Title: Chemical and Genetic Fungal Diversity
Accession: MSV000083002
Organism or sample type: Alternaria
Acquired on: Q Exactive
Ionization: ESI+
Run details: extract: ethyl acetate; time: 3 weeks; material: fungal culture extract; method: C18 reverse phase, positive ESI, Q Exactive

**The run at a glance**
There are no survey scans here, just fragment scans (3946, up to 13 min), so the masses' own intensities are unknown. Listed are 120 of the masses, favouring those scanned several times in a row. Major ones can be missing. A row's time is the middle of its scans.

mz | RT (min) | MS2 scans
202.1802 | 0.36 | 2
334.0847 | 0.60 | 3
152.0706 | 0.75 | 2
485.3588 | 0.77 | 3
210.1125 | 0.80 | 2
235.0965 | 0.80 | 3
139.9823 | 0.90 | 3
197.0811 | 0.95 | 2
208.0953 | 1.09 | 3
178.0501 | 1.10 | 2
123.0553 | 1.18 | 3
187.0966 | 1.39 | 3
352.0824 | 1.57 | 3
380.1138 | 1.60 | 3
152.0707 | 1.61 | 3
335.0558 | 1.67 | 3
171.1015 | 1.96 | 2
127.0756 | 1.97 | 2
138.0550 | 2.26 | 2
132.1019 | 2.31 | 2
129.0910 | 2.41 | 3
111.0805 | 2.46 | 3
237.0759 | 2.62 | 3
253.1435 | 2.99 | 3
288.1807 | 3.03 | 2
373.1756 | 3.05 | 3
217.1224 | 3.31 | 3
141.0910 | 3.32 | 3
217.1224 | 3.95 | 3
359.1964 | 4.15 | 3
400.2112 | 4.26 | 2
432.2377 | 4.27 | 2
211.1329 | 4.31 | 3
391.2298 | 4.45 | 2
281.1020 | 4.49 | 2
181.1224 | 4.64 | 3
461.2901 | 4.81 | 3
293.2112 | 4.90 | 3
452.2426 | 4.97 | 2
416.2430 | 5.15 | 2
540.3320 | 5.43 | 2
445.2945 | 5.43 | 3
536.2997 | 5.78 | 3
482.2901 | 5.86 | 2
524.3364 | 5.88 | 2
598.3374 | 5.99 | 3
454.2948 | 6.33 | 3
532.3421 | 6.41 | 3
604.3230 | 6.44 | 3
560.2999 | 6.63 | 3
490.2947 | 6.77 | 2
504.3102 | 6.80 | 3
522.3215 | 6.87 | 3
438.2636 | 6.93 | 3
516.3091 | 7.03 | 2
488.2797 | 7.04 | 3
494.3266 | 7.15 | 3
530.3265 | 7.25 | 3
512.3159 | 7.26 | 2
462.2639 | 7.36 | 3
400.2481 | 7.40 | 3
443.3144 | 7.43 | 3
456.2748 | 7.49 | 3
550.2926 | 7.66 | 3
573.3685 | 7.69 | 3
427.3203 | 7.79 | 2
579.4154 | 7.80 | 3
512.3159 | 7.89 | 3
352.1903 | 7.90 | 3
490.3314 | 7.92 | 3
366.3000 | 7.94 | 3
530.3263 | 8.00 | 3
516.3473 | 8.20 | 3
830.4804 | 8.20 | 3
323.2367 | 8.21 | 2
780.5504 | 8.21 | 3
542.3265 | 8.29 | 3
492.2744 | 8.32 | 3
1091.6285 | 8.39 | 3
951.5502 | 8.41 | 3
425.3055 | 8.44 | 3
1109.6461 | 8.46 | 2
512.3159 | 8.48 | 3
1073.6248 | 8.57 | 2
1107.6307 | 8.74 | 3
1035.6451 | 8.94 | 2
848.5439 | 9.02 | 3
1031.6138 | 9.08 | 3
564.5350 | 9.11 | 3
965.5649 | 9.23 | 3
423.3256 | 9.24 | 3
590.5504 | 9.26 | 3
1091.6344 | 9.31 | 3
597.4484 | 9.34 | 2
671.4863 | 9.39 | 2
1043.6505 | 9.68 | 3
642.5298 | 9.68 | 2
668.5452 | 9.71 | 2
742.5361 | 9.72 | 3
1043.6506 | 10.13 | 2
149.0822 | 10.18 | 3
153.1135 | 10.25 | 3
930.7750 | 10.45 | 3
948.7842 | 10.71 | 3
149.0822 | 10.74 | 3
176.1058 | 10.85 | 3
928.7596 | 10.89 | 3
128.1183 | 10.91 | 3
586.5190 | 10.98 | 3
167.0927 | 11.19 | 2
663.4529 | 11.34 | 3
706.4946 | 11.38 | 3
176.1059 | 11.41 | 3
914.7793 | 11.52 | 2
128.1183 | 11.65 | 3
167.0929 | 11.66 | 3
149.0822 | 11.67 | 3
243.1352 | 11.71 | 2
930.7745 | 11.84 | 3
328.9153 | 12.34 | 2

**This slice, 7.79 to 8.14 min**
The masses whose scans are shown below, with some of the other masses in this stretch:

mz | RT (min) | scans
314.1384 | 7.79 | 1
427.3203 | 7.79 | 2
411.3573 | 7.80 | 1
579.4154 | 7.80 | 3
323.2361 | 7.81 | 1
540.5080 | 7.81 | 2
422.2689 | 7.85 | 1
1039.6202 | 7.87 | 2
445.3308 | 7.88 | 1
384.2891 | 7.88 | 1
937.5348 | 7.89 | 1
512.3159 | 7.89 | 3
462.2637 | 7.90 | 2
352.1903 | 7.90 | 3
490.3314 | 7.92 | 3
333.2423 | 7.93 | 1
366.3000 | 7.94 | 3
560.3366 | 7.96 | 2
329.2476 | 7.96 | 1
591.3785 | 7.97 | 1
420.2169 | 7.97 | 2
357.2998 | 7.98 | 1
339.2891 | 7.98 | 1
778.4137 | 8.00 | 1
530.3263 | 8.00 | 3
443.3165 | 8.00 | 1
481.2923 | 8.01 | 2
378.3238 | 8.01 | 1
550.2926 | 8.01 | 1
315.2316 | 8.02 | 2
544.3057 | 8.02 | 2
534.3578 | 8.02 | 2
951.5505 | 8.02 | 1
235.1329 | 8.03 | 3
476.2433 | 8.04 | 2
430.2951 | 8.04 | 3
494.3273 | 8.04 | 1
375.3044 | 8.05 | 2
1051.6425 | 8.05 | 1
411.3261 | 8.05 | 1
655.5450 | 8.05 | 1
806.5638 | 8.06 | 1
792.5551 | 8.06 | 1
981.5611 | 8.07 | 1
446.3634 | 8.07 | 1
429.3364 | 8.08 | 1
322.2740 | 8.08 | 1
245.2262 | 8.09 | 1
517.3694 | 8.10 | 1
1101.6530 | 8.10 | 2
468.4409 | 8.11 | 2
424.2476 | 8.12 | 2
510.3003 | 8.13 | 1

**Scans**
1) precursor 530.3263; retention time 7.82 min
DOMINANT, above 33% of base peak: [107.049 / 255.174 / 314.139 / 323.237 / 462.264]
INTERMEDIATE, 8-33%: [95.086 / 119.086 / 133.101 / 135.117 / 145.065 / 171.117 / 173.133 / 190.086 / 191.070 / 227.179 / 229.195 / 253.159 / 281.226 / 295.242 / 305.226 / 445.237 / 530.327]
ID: The ion is C34H44NO4+.
Fragment ions: m/z 95.086 C7H11+ | m/z 107.049 C7H7O+ | m/z 119.086 C9H11+ | m/z 145.065 C10H9O+ | m/z 171.117 C13H15+ | m/z 173.133 C13H17+ | m/z 190.086 C11H12NO2+ | m/z 191.070 C11H11O3+ | m/z 227.179 C17H23+ | m/z 229.195 C17H25+ | m/z 253.159 C18H21O+ | m/z 255.174 C18H23O+ | m/z 281.226 C21H29+ | m/z 295.242 C22H31+ | m/z 305.226 C23H29+ | m/z 314.139 C18H20NO4+ | m/z 323.237 C23H31O+ | m/z 445.237 C29H33O4+ loss of C5H11N | m/z 462.264 C29H36NO4+ loss of C5H8 | m/z 530.327 C34H44NO4+ precursor

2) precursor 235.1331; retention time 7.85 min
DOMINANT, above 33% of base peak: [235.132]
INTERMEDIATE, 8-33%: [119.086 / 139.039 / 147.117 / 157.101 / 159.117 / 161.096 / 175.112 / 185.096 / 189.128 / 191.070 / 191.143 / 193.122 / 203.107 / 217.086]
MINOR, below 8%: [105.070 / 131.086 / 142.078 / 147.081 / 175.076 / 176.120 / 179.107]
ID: The ion is C14H19O3+. Class: Pyrans.
Fragment ions: m/z 105.070 C8H9+ loss of C6H10O3 | m/z 119.086 C9H11+ loss of C5H8O3 | m/z 131.086 C10H11+ loss of C4H8O3 | m/z 139.039 C7H7O3+ loss of C7H12 | m/z 142.078 C11H10+• | m/z 147.081 C10H11O+ loss of C4H8O2 | m/z 157.101 C12H13+ loss of C2H6O3 | m/z 159.117 C12H15+ loss of C2H4O3 | m/z 161.096 C11H13O+ loss of C3H6O2 | m/z 175.076 C11H11O2+ loss of C3H8O | m/z 175.112 C12H15O+ loss of C2H4O2 | m/z 176.120 C12H16O+• | m/z 179.107 C11H15O2+ loss of C3H4O | m/z 185.096 C13H13O+ | m/z 189.128 C13H17O+ loss of CH2O2 | m/z 191.070 C11H11O3+ loss of C3H8 | m/z 191.143 C13H19O+ loss of CO2 | m/z 193.122 C12H17O2+ loss of C2H2O | m/z 203.107 C13H15O2+ loss of CH4O | m/z 235.132 C14H19O3+ precursor

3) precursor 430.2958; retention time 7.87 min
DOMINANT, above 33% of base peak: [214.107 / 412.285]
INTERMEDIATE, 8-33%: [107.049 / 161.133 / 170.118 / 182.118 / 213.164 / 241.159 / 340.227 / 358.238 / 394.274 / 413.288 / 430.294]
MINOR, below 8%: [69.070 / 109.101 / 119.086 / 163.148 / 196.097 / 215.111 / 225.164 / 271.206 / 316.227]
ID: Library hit: CCC(C)c1c(O)c(C(=O)C2C3C(C)CC(C)CC3C=CC2C2(C)OC2C)c(O)n1C; C26H39NO4; [M+H]+.
Fragment ions: m/z 69.070 C5H9+ | m/z 109.101 C8H13+ | m/z 119.086 C9H11+ | m/z 161.133 C12H17+ | m/z 163.148 C12H19+ | m/z 170.118 C9H16NO2+ (*c1c(O)c(C(C)CC)n(C)c1O) | m/z 182.118 C10H16NO2+ | m/z 196.097 C10H14NO3+ (*C(=O)c1c(O)c(C(C)CC)n(C)c1O) | m/z 213.164 C16H21+ | m/z 214.107 C10H16NO4+ | m/z 225.164 C17H21+ | m/z 316.227 C20H30NO2+ loss of C6H10O2 | m/z 340.227 C22H30NO2+ loss of C4H10O2 | m/z 358.238 C22H32NO3+ (*C1C=CC2CC(C)CC(C)C2C1C(=O)c1c(O)c(C(C)CC)n(C)c1O) | m/z 394.274 C26H36NO2+ loss of 2 H2O | m/z 412.285 C26H38NO3+ loss of H2O | m/z 430.294 C26H40NO4+ precursor

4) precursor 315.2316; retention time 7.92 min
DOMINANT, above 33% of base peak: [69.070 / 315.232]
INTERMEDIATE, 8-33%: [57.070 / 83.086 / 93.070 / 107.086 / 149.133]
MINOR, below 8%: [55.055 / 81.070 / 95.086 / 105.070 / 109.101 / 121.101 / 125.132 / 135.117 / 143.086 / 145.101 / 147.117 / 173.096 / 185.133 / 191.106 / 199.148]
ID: The ion is C21H31O2+.
Fragment ions: m/z 55.055 C4H7+ | m/z 57.070 C4H9+ | m/z 69.070 C5H9+ | m/z 81.070 C6H9+ | m/z 83.086 C6H11+ | m/z 93.070 C7H9+ | m/z 95.086 C7H11+ | m/z 105.070 C8H9+ | m/z 107.086 C8H11+ | m/z 109.101 C8H13+ | m/z 125.132 C9H17+ loss of C12H14O2 | m/z 143.086 C11H11+ loss of C10H20O2 | m/z 145.101 C11H13+ loss of C10H18O2 | m/z 149.133 C11H17+ loss of C10H14O2 | m/z 173.096 C12H13O+ loss of C9H18O | m/z 185.133 C14H17+ loss of C7H14O2 | m/z 191.106 C12H15O2+ loss of C9H16 | m/z 199.148 C15H19+ loss of C6H12O2 | m/z 315.232 C21H31O2+ precursor

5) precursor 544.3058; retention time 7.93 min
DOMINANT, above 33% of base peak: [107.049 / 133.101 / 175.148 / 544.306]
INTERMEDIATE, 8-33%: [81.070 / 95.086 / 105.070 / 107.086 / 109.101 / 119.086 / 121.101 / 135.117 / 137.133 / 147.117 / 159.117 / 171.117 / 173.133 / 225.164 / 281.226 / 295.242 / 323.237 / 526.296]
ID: Ion C34H42NO5+, likely [M+H]+ of C34H41NO5; structure open.
Fragment ions: m/z 81.070 C6H9+ | m/z 95.086 C7H11+ | m/z 105.070 C8H9+ | m/z 107.049 C7H7O+ | m/z 107.086 C8H11+ | m/z 109.101 C8H13+ | m/z 119.086 C9H11+ | m/z 137.133 C10H17+ | m/z 159.117 C12H15+ | m/z 171.117 C13H15+ | m/z 173.133 C13H17+ | m/z 175.148 C13H19+ | m/z 225.164 C17H21+ | m/z 281.226 C21H29+ | m/z 295.242 C22H31+ | m/z 323.237 C23H31O+ | m/z 526.296 C34H40NO4+ loss of H2O | m/z 544.306 C34H42NO5+ precursor
Candidates for C34H41NO5 [M+H]+, with the chance of each: Phomapyrrolidone C, CC1=CC2(C)C(=C(C)C3C4CC(C)CC(C)C4C4Oc5ccc(cc5)CC5(O)N=C(O)C6(OC56)C(=O)C2C43)C1C, p=0.26 | CC1=CC2(C)C(=C(C)C3C4CC(CO)CC(C)C4C4Oc5ccc(cc5)CC5C(=O)NC(=O)C5C(=O)C2C43)C1C, p=0.05 | none of these, p=0.69

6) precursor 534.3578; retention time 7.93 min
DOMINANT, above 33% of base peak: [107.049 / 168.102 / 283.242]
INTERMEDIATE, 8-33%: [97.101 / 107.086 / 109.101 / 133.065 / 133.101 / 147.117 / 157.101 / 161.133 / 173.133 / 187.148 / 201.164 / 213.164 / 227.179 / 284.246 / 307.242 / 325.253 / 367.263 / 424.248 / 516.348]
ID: Level 4: C34H48NO4+.
Fragment ions: m/z 97.101 C7H13+ | m/z 107.049 C7H7O+ | m/z 107.086 C8H11+ | m/z 109.101 C8H13+ | m/z 133.065 C9H9O+ | m/z 157.101 C12H13+ | m/z 161.133 C12H17+ | m/z 168.102 C9H14NO2+ | m/z 173.133 C13H17+ | m/z 187.148 C14H19+ | m/z 201.164 C15H21+ | m/z 213.164 C16H21+ | m/z 227.179 C17H23+ | m/z 283.242 C21H31+ | m/z 307.242 C23H31+ | m/z 325.253 C23H33O+ | m/z 367.263 C25H35O2+ loss of C9H13NO2 | m/z 424.248 C26H34NO4+ loss of C8H14 | m/z 516.348 C34H46NO3+ loss of H2O

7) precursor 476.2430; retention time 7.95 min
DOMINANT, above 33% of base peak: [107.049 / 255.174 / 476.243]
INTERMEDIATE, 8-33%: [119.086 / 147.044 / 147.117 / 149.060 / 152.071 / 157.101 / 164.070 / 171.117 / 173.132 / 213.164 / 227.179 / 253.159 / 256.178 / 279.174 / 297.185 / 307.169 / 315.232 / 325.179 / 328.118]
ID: The ion is C29H34NO5+.
Fragment ions: m/z 107.049 C7H7O+ | m/z 119.086 C9H11+ | m/z 147.044 C9H7O2+ | m/z 149.060 C9H9O2+ | m/z 152.071 C8H10NO2+ | m/z 157.101 C12H13+ | m/z 164.070 C9H10NO2+ | m/z 171.117 C13H15+ | m/z 173.132 C13H17+ | m/z 213.164 C16H21+ | m/z 227.179 C17H23+ | m/z 253.159 C18H21O+ | m/z 255.174 C18H23O+ | m/z 279.174 C20H23O+ loss of C9H11NO4 | m/z 297.185 C20H25O2+ loss of C9H9NO3 | m/z 307.169 C21H23O2+ loss of C8H11NO3 | m/z 325.179 C21H25O3+ loss of C8H9NO2 | m/z 328.118 C18H18NO5+ loss of C11H16 | m/z 476.243 C29H34NO5+ precursor

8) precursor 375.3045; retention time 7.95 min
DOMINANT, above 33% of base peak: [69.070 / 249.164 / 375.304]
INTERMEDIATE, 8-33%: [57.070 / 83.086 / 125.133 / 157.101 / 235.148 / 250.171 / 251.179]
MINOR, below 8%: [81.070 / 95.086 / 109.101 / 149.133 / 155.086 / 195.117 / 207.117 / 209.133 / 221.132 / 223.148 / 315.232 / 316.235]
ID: The ion is C28H39+.
Fragment ions: m/z 57.070 C4H9+ | m/z 69.070 C5H9+ | m/z 81.070 C6H9+ | m/z 83.086 C6H11+ | m/z 95.086 C7H11+ | m/z 109.101 C8H13+ | m/z 125.133 C9H17+ | m/z 149.133 C11H17+ | m/z 155.086 C12H11+ | m/z 157.101 C12H13+ | m/z 195.117 C15H15+ loss of C13H24 | m/z 207.117 C16H15+ loss of C12H24 | m/z 209.133 C16H17+ loss of C12H22 | m/z 221.132 C17H17+ loss of C11H22 | m/z 223.148 C17H19+ loss of C11H20 | m/z 235.148 C18H19+ loss of C10H20 | m/z 249.164 C19H21+ loss of C9H18 | m/z 250.171 C19H22+• | m/z 251.179 C19H23+ loss of C9H16 | m/z 375.304 C28H39+ precursor

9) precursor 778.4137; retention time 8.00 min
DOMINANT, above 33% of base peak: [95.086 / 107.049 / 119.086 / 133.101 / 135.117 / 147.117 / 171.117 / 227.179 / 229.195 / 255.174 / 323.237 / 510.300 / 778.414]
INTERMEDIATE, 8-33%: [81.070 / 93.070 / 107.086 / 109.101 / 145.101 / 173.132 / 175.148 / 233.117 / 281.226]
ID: By mass alone: 173.132 C13H17+, 171.117 C13H15+, 145.101 C11H13+, 119.086 C9H11+, 109.101 C8H13+, 107.086 C8H11+, 107.049 C7H7O+, 95.086 C7H11+, 93.070 C7H9+, 81.070 C6H9+. No confident formula. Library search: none.

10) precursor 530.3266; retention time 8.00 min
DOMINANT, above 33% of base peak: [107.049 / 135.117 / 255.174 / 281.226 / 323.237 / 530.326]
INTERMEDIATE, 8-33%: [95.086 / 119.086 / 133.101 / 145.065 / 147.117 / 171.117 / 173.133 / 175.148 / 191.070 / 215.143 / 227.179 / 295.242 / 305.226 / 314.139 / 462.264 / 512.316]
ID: The ion is C34H44NO4+.
Fragment ions: m/z 95.086 C7H11+ | m/z 107.049 C7H7O+ | m/z 119.086 C9H11+ | m/z 145.065 C10H9O+ | m/z 171.117 C13H15+ | m/z 173.133 C13H17+ | m/z 175.148 C13H19+ | m/z 191.070 C11H11O3+ | m/z 215.143 C15H19O+ | m/z 227.179 C17H23+ | m/z 255.174 C18H23O+ | m/z 281.226 C21H29+ | m/z 295.242 C22H31+ | m/z 305.226 C23H29+ | m/z 314.139 C18H20NO4+ | m/z 323.237 C23H31O+ | m/z 462.264 C29H36NO4+ loss of C5H8 | m/z 512.316 C34H42NO3+ loss of H2O | m/z 530.326 C34H44NO4+ precursor

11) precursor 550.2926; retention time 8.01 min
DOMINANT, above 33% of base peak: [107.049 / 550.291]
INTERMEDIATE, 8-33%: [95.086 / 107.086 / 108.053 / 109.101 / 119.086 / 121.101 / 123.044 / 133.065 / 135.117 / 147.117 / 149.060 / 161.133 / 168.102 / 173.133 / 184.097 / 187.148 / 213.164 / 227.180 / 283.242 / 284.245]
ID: Tentative composition C34H41NNaO4+. Another ion of the same compound would help confirm this.
Fragment ions: m/z 95.086 C7H11+ | m/z 107.049 C7H7O+ | m/z 107.086 C8H11+ | m/z 109.101 C8H13+ | m/z 119.086 C9H11+ | m/z 123.044 C7H7O2+ | m/z 133.065 C9H9O+ | m/z 149.060 C9H9O2+ | m/z 161.133 C12H17+ | m/z 168.102 C9H14NO2+ | m/z 173.133 C13H17+ | m/z 184.097 C9H14NO3+ | m/z 187.148 C14H19+ | m/z 213.164 C16H21+ | m/z 227.180 C17H23+ | m/z 283.242 C21H31+ | m/z 550.291 C34H41NNaO4+ precursor

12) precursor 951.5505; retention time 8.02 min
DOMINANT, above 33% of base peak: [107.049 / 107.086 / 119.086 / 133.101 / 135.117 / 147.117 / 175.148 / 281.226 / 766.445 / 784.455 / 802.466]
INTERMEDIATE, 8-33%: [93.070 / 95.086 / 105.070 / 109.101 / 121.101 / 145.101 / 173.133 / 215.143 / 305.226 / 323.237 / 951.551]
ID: By mass alone: 173.133 C13H17+, 145.101 C11H13+, 119.086 C9H11+, 109.101 C8H13+, 107.086 C8H11+, 107.049 C7H7O+, 105.070 C8H9+, 95.086 C7H11+, 93.070 C7H9+. No confident formula. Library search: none.

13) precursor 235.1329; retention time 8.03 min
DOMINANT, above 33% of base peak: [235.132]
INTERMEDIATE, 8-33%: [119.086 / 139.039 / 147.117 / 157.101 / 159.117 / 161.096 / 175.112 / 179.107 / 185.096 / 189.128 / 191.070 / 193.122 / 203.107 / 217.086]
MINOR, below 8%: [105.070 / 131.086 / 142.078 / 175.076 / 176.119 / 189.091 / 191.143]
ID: The ion is C14H19O3+. Class: Pyrans.
Fragment ions: m/z 105.070 C8H9+ loss of C6H10O3 | m/z 119.086 C9H11+ loss of C5H8O3 | m/z 131.086 C10H11+ loss of C4H8O3 | m/z 139.039 C7H7O3+ loss of C7H12 | m/z 142.078 C11H10+• | m/z 157.101 C12H13+ loss of C2H6O3 | m/z 159.117 C12H15+ loss of C2H4O3 | m/z 161.096 C11H13O+ loss of C3H6O2 | m/z 175.076 C11H11O2+ loss of C3H8O | m/z 175.112 C12H15O+ loss of C2H4O2 | m/z 176.119 C12H16O+• | m/z 179.107 C11H15O2+ loss of C3H4O | m/z 185.096 C13H13O+ | m/z 189.091 C12H13O2+ loss of C2H6O | m/z 189.128 C13H17O+ loss of CH2O2 | m/z 191.070 C11H11O3+ loss of C3H8 | m/z 191.143 C13H19O+ loss of CO2 | m/z 193.122 C12H17O2+ loss of C2H2O | m/z 203.107 C13H15O2+ loss of CH4O | m/z 235.132 C14H19O3+ precursor

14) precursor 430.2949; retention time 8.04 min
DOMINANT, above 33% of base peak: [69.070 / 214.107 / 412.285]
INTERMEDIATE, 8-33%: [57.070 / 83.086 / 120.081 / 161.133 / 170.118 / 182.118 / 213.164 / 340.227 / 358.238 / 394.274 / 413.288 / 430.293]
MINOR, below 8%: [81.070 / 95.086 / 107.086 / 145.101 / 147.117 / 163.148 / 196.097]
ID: Level 2: C26H39NO4 | [M+H]+ | CCC(C)c1c(O)c(C(=O)C2C3C(C)CC(C)CC3C=CC2C2(C)OC2C)c(O)n1C.
Fragment ions: m/z 57.070 C4H9+ (*C(C)CC) | m/z 69.070 C5H9+ | m/z 81.070 C6H9+ | m/z 95.086 C7H11+ | m/z 107.086 C8H11+ | m/z 145.101 C11H13+ | m/z 161.133 C12H17+ | m/z 163.148 C12H19+ | m/z 170.118 C9H16NO2+ (*c1c(O)c(C(C)CC)n(C)c1O) | m/z 182.118 C10H16NO2+ | m/z 196.097 C10H14NO3+ (*C(=O)c1c(O)c(C(C)CC)n(C)c1O) | m/z 213.164 C16H21+ | m/z 214.107 C10H16NO4+ | m/z 340.227 C22H30NO2+ loss of C4H10O2 | m/z 358.238 C22H32NO3+ (*C1C=CC2CC(C)CC(C)C2C1C(=O)c1c(O)c(C(C)CC)n(C)c1O) | m/z 394.274 C26H36NO2+ loss of 2 H2O | m/z 412.285 C26H38NO3+ loss of H2O | m/z 430.293 C26H40NO4+ precursor

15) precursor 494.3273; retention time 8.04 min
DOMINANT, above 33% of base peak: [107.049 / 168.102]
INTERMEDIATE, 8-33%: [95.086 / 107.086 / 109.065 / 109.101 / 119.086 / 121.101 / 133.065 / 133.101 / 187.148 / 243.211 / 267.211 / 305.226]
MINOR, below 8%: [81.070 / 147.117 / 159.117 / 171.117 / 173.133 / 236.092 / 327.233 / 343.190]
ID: Ion C31H44NO4+, likely [M+H]+ of C31H43NO4; structure open.
Fragment ions: m/z 81.070 C6H9+ | m/z 95.086 C7H11+ | m/z 107.049 C7H7O+ | m/z 107.086 C8H11+ | m/z 109.065 C7H9O+ | m/z 109.101 C8H13+ | m/z 119.086 C9H11+ | m/z 133.065 C9H9O+ | m/z 159.117 C12H15+ | m/z 168.102 C9H14NO2+ | m/z 171.117 C13H15+ | m/z 173.133 C13H17+ | m/z 187.148 C14H19+ | m/z 236.092 C12H14NO4+ | m/z 243.211 C18H27+ | m/z 267.211 C20H27+ | m/z 305.226 C23H29+ loss of C8H15NO4 | m/z 327.233 C22H31O2+ loss of C9H13NO2 | m/z 343.190 C21H27O4+ loss of C10H17N

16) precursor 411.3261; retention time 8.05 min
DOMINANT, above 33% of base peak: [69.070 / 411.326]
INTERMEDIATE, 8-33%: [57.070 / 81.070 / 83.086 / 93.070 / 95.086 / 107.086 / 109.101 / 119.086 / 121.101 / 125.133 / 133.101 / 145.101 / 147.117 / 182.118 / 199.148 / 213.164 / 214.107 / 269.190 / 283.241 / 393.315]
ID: The ion is C28H43O2+. A better scan would help confirm this.
Fragment ions: m/z 57.070 C4H9+ | m/z 69.070 C5H9+ | m/z 81.070 C6H9+ | m/z 83.086 C6H11+ | m/z 93.070 C7H9+ | m/z 95.086 C7H11+ | m/z 107.086 C8H11+ | m/z 109.101 C8H13+ | m/z 119.086 C9H11+ | m/z 125.133 C9H17+ | m/z 145.101 C11H13+ | m/z 199.148 C15H19+ | m/z 213.164 C16H21+ loss of C12H22O2 | m/z 269.190 C19H25O+ loss of C9H18O | m/z 283.241 C21H31+ loss of C7H12O2 | m/z 393.315 C28H41O+ loss of H2O | m/z 411.326 C28H43O2+ precursor

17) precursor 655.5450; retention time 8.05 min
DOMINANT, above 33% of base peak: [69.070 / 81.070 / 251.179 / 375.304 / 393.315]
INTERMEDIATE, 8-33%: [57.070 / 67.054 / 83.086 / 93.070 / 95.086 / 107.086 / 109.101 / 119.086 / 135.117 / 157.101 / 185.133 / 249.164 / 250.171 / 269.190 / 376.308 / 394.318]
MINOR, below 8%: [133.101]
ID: Ranked ion formulas (unconfirmed): C46H71O2+, score 0.78. Assuming C46H71O2+: assigned ions: 393.315 C28H41O+, 375.304 C28H39+, 269.190 C19H25O+, 251.179 C19H23+, 249.164 C19H21+, 185.133 C14H17+, 157.101 C12H13+, 119.086 C9H11+, 109.101 C8H13+, 107.086 C8H11+, 95.086 C7H11+, 93.070 C7H9+, 83.086 C6H11+, 81.070 C6H9+, 69.070 C5H9+, 67.054 C5H7+, 57.070 C4H9+. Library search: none.

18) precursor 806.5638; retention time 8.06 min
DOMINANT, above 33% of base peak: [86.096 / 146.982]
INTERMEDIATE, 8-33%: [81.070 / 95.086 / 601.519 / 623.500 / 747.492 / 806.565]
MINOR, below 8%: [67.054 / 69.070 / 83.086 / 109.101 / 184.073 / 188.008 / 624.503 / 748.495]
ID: Ion C44H82NNaO8P+, likely [M+Na]+ of C44H82NO8P; structure open. Class: Glycerophospholipids.
Fragment ions: m/z 67.054 C5H7+ | m/z 69.070 C5H9+ | m/z 81.070 C6H9+ | m/z 83.086 C6H11+ | m/z 86.096 C5H12N+ | m/z 95.086 C7H11+ | m/z 109.101 C8H13+ | m/z 146.982 C2H5NaO4P+ | m/z 188.008 C4H8NNaO4P+ | m/z 601.519 C39H69O4+ | m/z 747.492 C41H73NaO8P+ loss of C3H9N | m/z 806.565 C44H82NNaO8P+ precursor

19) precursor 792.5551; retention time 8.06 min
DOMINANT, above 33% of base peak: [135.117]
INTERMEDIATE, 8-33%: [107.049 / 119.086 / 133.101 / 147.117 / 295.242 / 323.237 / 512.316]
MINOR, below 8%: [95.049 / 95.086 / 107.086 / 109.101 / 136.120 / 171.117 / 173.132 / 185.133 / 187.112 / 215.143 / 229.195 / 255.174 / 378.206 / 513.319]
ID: By mass alone: 171.117 C13H15+, 119.086 C9H11+, 107.086 C8H11+, 107.049 C7H7O+, 95.049 C6H7O+. No confident formula. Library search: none.

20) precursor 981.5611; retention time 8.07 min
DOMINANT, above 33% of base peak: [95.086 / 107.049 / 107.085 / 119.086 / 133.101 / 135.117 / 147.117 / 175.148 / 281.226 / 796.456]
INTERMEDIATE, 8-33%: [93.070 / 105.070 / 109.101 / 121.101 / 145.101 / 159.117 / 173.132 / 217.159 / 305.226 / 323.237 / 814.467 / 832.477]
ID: By mass alone: 173.132 C13H17+, 159.117 C12H15+, 145.101 C11H13+, 119.086 C9H11+, 109.101 C8H13+, 107.085 C8H11+, 107.049 C7H7O+, 105.070 C8H9+, 95.086 C7H11+, 93.070 C7H9+. No confident formula. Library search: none.

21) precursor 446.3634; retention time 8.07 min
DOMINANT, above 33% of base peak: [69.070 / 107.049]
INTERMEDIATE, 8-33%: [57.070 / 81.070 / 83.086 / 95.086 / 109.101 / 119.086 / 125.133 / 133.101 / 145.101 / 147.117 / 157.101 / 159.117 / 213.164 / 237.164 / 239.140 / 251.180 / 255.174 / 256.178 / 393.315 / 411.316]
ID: Ion C28H48NO3+, likely [M+NH4]+ of C28H44O3; structure open.
Fragment ions: m/z 57.070 C4H9+ | m/z 69.070 C5H9+ | m/z 81.070 C6H9+ | m/z 83.086 C6H11+ | m/z 95.086 C7H11+ | m/z 107.049 C7H7O+ | m/z 109.101 C8H13+ | m/z 119.086 C9H11+ | m/z 125.133 C9H17+ | m/z 145.101 C11H13+ | m/z 157.101 C12H13+ | m/z 159.117 C12H15+ | m/z 213.164 C16H21+ | m/z 237.164 C18H21+ | m/z 393.315 C28H41O+ loss of 2 H2O + NH3

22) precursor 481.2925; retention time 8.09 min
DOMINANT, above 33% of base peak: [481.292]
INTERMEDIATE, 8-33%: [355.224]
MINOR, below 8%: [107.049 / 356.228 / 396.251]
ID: Ion C28H42NaO5+, likely [M+Na]+ of C28H42O5; structure open. Class: Prenol lipids.
Fragment ions: m/z 107.049 C7H7O+ | m/z 355.224 C21H32NaO3+ loss of C7H10O2 | m/z 481.292 C28H42NaO5+ precursor

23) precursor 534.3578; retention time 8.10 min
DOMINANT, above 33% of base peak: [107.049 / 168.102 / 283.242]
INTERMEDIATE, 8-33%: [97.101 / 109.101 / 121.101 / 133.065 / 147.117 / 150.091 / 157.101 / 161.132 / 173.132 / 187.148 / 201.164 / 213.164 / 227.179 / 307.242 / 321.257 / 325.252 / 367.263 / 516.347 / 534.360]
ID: Precursor ion composition C34H48NO4+; no structure assigned.
Fragment ions: m/z 97.101 C7H13+ | m/z 107.049 C7H7O+ | m/z 109.101 C8H13+ | m/z 133.065 C9H9O+ | m/z 150.091 C9H12NO+ | m/z 157.101 C12H13+ | m/z 161.132 C12H17+ | m/z 168.102 C9H14NO2+ | m/z 173.132 C13H17+ | m/z 187.148 C14H19+ | m/z 201.164 C15H21+ | m/z 213.164 C16H21+ | m/z 227.179 C17H23+ | m/z 283.242 C21H31+ | m/z 307.242 C23H31+ | m/z 321.257 C24H33+ | m/z 325.252 C23H33O+ | m/z 367.263 C25H35O2+ loss of C9H13NO2 | m/z 516.347 C34H46NO3+ loss of H2O | m/z 534.360 C34H48NO4+ precursor

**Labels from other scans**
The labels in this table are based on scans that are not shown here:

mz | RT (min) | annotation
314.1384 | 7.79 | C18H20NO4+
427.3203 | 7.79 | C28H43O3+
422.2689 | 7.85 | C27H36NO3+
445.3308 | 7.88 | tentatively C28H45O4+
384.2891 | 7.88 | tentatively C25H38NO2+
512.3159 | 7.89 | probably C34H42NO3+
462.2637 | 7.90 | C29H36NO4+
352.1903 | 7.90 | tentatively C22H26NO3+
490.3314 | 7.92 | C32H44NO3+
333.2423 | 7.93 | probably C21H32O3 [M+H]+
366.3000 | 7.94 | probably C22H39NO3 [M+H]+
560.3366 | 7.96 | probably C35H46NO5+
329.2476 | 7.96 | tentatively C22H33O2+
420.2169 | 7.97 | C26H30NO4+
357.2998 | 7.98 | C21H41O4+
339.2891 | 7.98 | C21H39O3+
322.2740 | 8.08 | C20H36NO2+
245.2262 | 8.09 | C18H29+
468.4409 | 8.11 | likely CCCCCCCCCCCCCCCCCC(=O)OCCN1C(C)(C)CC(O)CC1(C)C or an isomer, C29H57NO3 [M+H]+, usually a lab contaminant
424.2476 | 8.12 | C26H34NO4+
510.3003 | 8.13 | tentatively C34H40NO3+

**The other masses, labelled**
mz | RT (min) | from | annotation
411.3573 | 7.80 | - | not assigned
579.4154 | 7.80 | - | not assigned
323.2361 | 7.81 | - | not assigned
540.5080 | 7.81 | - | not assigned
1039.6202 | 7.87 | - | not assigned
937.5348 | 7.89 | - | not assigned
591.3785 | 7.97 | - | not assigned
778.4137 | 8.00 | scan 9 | not assigned
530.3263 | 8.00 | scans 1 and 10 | C34H44NO4+
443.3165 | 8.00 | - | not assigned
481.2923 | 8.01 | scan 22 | probably C28H42O5 [M+Na]+
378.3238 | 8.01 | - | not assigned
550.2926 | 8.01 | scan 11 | tentatively C34H41NNaO4+
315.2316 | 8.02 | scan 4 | C21H31O2+
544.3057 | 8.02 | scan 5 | probably C34H41NO5 [M+H]+
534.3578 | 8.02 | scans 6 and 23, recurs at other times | C34H48NO4+ (perhaps background, or a peak's tail)
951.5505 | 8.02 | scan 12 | not assigned
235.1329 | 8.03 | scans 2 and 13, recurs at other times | C14H19O3+ (perhaps background, or a peak's tail)
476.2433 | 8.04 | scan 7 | C29H34NO5+
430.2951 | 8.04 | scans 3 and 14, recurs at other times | putatively CCC(C)c1c(O)c(C(=O)C2C3C(C)CC(C)CC3C=CC2C2(C)OC2C)c(O)n1C, C26H39NO4 [M+H]+ (perhaps background, or a peak's tail)
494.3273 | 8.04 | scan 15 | probably C31H43NO4 [M+H]+
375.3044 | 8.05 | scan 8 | C28H39+
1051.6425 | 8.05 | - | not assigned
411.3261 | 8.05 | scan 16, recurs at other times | probably C28H43O2+ (perhaps background, or a peak's tail)
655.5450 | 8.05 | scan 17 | not assigned
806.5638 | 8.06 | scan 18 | probably C44H82NO8P [M+Na]+
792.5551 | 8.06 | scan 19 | not assigned
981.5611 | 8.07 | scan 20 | not assigned
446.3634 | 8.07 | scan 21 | probably C28H44O3 [M+NH4]+
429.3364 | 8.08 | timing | probably [M+H]+ of the molecule that gives 446.3634 (C28H44O3)
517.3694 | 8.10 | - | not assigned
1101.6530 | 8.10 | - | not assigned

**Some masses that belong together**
- At 8.07 min, 2 masses probably come from one molecule, C28H44O3: 446.3634 [M+NH4]+ and 429.3364 [M+H]+.